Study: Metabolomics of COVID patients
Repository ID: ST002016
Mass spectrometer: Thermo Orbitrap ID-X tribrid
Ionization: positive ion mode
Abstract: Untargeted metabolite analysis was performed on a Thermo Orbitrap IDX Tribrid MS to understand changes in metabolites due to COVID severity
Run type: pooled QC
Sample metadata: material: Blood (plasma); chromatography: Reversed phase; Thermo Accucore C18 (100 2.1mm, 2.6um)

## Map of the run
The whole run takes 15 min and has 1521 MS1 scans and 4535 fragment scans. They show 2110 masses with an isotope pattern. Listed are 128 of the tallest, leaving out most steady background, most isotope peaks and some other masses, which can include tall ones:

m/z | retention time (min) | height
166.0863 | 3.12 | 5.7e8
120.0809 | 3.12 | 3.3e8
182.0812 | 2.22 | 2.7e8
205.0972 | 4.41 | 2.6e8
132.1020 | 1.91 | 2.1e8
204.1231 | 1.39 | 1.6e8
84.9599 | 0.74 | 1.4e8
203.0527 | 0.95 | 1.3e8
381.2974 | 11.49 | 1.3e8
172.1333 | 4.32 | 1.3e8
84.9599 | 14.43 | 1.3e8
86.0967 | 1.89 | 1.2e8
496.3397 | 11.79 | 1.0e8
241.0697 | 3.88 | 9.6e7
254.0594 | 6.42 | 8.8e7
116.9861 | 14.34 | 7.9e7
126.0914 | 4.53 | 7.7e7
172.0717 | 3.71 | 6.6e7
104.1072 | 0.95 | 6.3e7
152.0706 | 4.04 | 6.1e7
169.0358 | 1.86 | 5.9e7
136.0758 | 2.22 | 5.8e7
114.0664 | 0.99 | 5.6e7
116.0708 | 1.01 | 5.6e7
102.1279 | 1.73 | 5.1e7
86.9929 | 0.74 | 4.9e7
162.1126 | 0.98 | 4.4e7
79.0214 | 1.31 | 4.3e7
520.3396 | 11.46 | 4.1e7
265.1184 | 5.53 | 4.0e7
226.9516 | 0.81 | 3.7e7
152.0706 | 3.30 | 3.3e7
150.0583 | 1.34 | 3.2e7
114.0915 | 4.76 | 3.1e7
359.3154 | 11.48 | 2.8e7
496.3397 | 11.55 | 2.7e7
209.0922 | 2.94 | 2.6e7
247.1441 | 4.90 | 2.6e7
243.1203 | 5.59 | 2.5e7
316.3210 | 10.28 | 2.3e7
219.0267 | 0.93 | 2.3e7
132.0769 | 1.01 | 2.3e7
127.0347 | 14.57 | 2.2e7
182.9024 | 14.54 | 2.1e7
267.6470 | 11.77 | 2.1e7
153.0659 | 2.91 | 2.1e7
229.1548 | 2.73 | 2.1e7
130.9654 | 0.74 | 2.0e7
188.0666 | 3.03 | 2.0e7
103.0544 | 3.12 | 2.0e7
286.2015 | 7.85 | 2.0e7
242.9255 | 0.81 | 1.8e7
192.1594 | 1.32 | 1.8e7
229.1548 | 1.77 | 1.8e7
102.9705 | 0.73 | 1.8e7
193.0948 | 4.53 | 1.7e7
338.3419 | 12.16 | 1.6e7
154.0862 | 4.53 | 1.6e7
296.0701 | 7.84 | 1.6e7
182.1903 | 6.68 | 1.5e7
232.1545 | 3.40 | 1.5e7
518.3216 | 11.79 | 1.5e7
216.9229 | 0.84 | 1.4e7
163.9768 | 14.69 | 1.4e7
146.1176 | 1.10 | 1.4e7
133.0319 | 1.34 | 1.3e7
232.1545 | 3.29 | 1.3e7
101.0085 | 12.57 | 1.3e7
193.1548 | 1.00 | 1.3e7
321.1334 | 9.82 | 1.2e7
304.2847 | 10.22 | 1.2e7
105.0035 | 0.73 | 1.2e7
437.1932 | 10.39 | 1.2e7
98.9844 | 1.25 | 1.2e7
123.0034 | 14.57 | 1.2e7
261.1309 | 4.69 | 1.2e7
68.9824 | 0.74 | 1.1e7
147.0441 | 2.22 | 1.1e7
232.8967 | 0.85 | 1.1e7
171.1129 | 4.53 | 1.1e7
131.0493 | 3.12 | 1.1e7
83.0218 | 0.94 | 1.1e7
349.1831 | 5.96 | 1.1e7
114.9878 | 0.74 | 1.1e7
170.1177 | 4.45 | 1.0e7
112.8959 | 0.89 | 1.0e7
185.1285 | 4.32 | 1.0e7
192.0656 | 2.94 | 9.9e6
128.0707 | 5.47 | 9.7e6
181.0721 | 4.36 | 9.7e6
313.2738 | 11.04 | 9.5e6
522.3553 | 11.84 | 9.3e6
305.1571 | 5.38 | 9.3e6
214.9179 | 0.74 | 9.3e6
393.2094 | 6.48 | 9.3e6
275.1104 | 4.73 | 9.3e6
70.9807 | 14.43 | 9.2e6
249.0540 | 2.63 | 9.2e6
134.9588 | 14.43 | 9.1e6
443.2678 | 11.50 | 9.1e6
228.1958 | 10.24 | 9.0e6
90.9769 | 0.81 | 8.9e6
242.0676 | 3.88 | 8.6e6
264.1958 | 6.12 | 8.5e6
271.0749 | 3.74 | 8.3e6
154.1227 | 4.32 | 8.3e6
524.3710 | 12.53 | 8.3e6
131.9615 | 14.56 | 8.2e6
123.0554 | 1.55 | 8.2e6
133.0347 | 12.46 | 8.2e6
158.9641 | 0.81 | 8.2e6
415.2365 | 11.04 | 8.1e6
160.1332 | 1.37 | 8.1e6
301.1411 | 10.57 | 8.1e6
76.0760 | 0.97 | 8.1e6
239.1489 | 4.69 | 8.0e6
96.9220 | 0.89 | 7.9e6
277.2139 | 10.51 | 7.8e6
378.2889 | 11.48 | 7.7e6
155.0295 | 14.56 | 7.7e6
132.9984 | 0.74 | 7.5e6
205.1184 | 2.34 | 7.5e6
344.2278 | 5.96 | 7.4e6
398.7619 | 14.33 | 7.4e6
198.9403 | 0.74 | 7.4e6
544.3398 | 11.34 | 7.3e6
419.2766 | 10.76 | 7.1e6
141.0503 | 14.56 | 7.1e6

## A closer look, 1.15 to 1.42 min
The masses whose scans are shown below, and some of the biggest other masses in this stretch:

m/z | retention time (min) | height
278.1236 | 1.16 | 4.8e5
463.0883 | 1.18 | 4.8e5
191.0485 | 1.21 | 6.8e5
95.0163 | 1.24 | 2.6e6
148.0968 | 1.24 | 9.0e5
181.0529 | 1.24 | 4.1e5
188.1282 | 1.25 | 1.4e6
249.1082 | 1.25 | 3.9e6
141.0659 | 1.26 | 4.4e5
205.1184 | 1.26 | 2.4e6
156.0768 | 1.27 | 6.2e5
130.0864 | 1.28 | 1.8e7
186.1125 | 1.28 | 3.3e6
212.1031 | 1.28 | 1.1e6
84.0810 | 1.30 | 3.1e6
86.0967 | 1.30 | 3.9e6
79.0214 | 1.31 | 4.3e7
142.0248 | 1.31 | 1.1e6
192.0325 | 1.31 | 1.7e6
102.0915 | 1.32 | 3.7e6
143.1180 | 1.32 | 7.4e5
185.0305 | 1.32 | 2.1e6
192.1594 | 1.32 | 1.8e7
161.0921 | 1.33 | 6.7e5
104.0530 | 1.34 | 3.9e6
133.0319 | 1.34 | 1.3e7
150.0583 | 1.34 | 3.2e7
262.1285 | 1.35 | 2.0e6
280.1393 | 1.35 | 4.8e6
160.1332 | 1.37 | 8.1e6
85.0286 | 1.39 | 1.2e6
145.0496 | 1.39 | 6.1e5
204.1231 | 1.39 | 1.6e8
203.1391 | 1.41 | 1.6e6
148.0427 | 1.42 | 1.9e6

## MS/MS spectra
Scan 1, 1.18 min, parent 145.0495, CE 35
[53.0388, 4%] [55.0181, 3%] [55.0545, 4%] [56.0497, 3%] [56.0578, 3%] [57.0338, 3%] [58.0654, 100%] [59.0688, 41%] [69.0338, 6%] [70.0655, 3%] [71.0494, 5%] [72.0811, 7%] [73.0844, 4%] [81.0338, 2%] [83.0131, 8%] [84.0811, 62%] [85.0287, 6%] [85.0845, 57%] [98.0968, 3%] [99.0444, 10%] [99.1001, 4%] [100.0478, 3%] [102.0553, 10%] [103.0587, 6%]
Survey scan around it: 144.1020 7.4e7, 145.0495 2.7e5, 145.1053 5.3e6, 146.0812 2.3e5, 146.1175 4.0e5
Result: By mass alone: 99.0444 C5H7O2+, 85.0287 C4H5O2+, 83.0131 C4H3O2+, 69.0338 C4H5O+. Formula: undetermined. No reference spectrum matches. The spectrum may be mixed.

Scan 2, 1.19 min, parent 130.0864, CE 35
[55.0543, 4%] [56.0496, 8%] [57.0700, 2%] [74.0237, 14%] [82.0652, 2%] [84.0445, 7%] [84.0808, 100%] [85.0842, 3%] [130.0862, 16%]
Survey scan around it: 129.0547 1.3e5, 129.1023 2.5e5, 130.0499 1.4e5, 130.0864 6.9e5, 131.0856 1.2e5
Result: The ion is C6H12NO2+. Confidence 1.00.

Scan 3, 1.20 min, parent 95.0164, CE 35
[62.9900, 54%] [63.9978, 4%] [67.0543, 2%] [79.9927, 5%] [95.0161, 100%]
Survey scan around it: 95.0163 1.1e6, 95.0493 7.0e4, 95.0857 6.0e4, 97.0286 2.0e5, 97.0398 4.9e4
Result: The ion is C2H7O2S+. Confidence 0.98.

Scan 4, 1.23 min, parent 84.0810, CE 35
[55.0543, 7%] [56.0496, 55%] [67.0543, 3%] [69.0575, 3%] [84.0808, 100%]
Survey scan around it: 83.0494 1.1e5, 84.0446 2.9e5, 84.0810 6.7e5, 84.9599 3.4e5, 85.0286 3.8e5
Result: Appears at about the same time as scan 2, whose fragments include this mass, so it may be a piece broken off in the ion source. Going by this scan only: The ion is C5H10N+. Confidence 1.00.
Ranked candidates: Prolinol, OCC1CCCN1 as [M+H-H2O]+ (11%) | piperidin-3-ol, OC1CCCNC1 as [M+H-H2O]+ (10%) | Tetrahydropyridine, C1=CNCCC1 as [M+H]+ (5%) | something else (74%)

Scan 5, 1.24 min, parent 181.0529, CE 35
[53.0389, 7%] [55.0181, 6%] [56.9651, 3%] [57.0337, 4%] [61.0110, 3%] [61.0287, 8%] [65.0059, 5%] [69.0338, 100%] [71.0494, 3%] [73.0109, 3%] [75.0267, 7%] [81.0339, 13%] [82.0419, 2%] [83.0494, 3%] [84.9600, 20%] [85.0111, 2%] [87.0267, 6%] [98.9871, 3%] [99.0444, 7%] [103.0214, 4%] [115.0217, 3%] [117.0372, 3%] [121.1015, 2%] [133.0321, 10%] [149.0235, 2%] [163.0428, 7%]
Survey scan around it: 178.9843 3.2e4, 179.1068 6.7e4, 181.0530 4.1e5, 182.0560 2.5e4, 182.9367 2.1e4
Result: Ion C6H13O4S+, likely [M+H]+ of C6H12O4S; structure open. Confidence 0.76.
Ranked candidates for C6H12O4S [M+H]+: C[S+]([O-])C=CC(O)C(O)CO (in silico) (12%) | something else (88%)

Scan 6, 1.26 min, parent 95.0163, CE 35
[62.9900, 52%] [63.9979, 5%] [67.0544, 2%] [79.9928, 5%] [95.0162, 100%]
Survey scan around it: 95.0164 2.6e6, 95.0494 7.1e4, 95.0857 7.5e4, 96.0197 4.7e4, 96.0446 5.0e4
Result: The ion is C2H7O2S+. Confidence 0.98.

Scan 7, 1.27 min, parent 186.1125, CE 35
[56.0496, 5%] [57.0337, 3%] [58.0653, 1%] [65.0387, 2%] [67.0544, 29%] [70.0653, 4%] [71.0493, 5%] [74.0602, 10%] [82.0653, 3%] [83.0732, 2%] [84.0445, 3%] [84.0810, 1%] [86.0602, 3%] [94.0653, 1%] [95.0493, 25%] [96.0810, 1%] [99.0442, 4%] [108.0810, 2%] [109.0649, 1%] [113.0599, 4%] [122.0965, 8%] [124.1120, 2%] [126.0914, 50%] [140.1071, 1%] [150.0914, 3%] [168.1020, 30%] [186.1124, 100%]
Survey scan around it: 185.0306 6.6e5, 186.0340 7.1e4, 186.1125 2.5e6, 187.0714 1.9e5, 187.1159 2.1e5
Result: The ion is C9H16NO3+. Confidence 1.00.

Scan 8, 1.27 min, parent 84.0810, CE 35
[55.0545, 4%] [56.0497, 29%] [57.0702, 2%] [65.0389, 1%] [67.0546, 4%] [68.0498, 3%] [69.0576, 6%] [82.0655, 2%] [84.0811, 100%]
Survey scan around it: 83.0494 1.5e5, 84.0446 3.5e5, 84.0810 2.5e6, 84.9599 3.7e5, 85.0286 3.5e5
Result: Appears at about the same time as scan 2, whose fragments include this mass, so it may be a piece broken off in the ion source. Without that clue: Precursor loses NH3 to 67.0546, C2H4 to 56.0497. Ion C5H10N+, likely [M+H]+ of C5H9N; structure open. Confidence 0.78.

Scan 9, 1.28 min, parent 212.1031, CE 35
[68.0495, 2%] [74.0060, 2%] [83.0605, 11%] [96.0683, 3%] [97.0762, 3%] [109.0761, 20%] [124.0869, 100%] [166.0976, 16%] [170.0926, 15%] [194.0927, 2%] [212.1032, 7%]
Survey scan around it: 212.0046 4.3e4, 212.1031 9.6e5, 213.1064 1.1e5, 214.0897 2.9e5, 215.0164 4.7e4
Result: Precursor loses C2H2O to 170.0926, CH2O2 to 166.0976, C5H7NO3 to 83.0605. [M+H]+ of C9H13N3O3; best candidate, uncertain: N-Acetyl-1-methyl-histidine, CC(=O)NC(Cc1cn(C)cn1)C(=O)O. Confidence 0.53. Likely class: Carboxylic acids and derivatives.
Ranked candidates for C9H13N3O3 [M+H]+: N-Acetyl-1-methyl-histidine, CC(=O)NC(Cc1cn(C)cn1)C(=O)O (53%) | N-Acetyl-3-methylhistidine, CC(=O)NC(Cc1cncn1C)C(=O)O (5%) | something else (42%)

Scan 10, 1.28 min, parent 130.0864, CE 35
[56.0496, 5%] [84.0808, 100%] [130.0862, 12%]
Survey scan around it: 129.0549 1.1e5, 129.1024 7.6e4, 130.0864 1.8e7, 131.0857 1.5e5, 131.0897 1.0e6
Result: The ion is C6H12NO2+. Possibly formed in the source. Confidence 1.00.

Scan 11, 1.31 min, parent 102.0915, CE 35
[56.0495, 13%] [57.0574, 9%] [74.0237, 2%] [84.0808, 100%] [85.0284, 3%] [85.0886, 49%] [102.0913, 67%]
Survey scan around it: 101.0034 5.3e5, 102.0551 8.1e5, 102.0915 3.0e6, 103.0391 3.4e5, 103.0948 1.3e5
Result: The ion is C5H12NO+. Confidence 1.00.

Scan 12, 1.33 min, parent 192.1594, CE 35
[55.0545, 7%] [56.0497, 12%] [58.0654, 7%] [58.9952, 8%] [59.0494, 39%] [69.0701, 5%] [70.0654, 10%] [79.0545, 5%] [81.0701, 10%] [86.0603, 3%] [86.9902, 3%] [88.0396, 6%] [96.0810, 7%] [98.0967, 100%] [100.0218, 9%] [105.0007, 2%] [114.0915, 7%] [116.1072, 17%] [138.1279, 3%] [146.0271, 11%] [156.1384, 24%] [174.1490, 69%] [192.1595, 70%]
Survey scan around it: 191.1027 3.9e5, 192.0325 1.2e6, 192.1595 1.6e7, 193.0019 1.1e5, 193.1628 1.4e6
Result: Triisopropanolamine, C9H21NO3, [M+H]+, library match (level 2). SMILES CC(O)CN(CC(C)O)CC(C)O

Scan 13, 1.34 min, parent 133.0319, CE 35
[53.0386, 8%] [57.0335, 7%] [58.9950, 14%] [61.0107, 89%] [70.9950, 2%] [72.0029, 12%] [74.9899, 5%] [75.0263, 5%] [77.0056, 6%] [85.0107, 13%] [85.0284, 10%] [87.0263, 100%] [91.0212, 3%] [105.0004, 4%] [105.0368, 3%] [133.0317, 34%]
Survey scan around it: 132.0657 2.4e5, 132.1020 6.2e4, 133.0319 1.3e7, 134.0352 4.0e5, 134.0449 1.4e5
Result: Assigned product ions: 87.0263 C4H7S+, 85.0107 C4H5S+, 61.0107 C2H5S+, 58.9950 C2H3S+. The ion is C5H9O2S+. Confidence 1.00. Likely class: Lactones.

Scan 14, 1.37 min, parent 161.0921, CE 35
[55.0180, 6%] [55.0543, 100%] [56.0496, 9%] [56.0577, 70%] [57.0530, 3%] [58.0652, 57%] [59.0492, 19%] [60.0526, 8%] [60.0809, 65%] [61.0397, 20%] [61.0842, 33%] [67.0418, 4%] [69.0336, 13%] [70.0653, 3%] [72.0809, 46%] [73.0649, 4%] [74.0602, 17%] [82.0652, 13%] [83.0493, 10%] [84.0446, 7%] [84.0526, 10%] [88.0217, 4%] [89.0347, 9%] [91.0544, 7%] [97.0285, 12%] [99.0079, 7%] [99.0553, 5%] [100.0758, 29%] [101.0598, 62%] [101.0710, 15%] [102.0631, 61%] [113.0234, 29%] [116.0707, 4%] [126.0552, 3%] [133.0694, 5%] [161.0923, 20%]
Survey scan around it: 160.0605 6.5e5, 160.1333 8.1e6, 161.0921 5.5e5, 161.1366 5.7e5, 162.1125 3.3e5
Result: Ion C6H13N2O3+, likely [M+H]+ of C6H12N2O3; structure open. Confidence 1.00.

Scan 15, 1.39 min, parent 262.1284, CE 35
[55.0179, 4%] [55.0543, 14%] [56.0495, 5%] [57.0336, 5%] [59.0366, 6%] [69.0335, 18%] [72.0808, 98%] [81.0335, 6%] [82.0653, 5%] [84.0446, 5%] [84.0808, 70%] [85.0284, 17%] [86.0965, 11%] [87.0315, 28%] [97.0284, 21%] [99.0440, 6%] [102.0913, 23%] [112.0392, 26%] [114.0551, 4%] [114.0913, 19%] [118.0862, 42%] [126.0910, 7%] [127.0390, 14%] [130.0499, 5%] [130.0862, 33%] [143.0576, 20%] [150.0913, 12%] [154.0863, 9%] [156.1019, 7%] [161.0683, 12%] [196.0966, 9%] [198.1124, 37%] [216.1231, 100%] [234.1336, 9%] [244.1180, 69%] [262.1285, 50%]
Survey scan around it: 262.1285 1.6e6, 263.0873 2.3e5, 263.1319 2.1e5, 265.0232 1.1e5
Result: The ion is C11H20NO6+. Confidence 1.00. Likely class: Carboxylic acids and derivatives.
Ranked candidates for C11H21NO7 [M+H-H2O]+: N-(1-Deoxy-1-fructosyl)valine, CC(C)C(NCC1(O)OC(CO)C(O)C1O)C(=O)O (16%) | CC(C)C(NCC(=O)C(O)C(O)C(O)CO)C(=O)O (10%) | N-(1-deoxy-fructopyranos-1-yl)-valine betaine, CC(C)C(NCC1(O)OCC(O)C(O)C1O)C(=O)O (4%) | something else (70%)

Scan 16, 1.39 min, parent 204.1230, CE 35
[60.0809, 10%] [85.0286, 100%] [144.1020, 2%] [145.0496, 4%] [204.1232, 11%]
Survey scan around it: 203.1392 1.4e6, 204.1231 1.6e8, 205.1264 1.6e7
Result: [M+H]+ of Acetylcarnitine (C9H17NO4); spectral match. CC(=O)OC(CC(=O)[O-])C[N+](C)(C)C Lipid shorthand: CAR 2:0. (Lipids and lipid-like molecules / Fatty Acyls)

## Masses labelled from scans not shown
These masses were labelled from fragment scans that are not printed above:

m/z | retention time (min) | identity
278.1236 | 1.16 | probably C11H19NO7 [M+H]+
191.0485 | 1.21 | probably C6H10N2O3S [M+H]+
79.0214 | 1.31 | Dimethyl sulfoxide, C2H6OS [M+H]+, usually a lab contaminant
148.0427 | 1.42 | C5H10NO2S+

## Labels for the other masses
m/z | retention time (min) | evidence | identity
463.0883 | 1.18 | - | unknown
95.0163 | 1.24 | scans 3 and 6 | C2H7O2S+
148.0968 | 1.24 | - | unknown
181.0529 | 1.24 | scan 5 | probably C6H12O4S [M+H]+
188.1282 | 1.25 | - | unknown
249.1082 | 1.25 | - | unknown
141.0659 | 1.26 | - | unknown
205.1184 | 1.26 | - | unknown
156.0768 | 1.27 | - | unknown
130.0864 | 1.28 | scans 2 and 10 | C6H12NO2+
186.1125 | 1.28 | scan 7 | C9H16NO3+
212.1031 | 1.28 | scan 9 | tentatively N-Acetyl-1-methyl-histidine, C9H13N3O3 [M+H]+
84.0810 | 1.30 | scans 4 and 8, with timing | C5H10N+, probably an in-source fragment of the molecule that gives 102.0915 (C5H12NO+)
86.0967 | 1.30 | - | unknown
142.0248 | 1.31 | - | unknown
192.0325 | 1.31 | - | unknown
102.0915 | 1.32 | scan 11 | C5H12NO+
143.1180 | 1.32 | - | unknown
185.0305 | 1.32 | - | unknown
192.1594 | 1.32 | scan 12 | putatively Triisopropanolamine, C9H21NO3 [M+H]+, usually a lab contaminant
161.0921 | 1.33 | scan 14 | probably C6H12N2O3 [M+H]+
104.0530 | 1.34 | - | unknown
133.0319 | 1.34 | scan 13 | C5H9O2S+
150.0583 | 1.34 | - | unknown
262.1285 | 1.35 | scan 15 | C11H20NO6+
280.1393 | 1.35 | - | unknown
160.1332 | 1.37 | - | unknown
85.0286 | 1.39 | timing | probably an in-source fragment of the molecule that gives 204.1231 (putatively Acetylcarnitine)
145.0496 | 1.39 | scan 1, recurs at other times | unknown (perhaps background, or a peak's tail)
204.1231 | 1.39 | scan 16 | putatively Acetylcarnitine, C9H17NO4 [M+H]+
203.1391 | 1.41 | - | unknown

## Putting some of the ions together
- At 1.39 min, 2 masses probably come from one molecule, putatively Acetylcarnitine (C9H17NO4): 204.1231 [M+H]+ and 85.0286 fragment.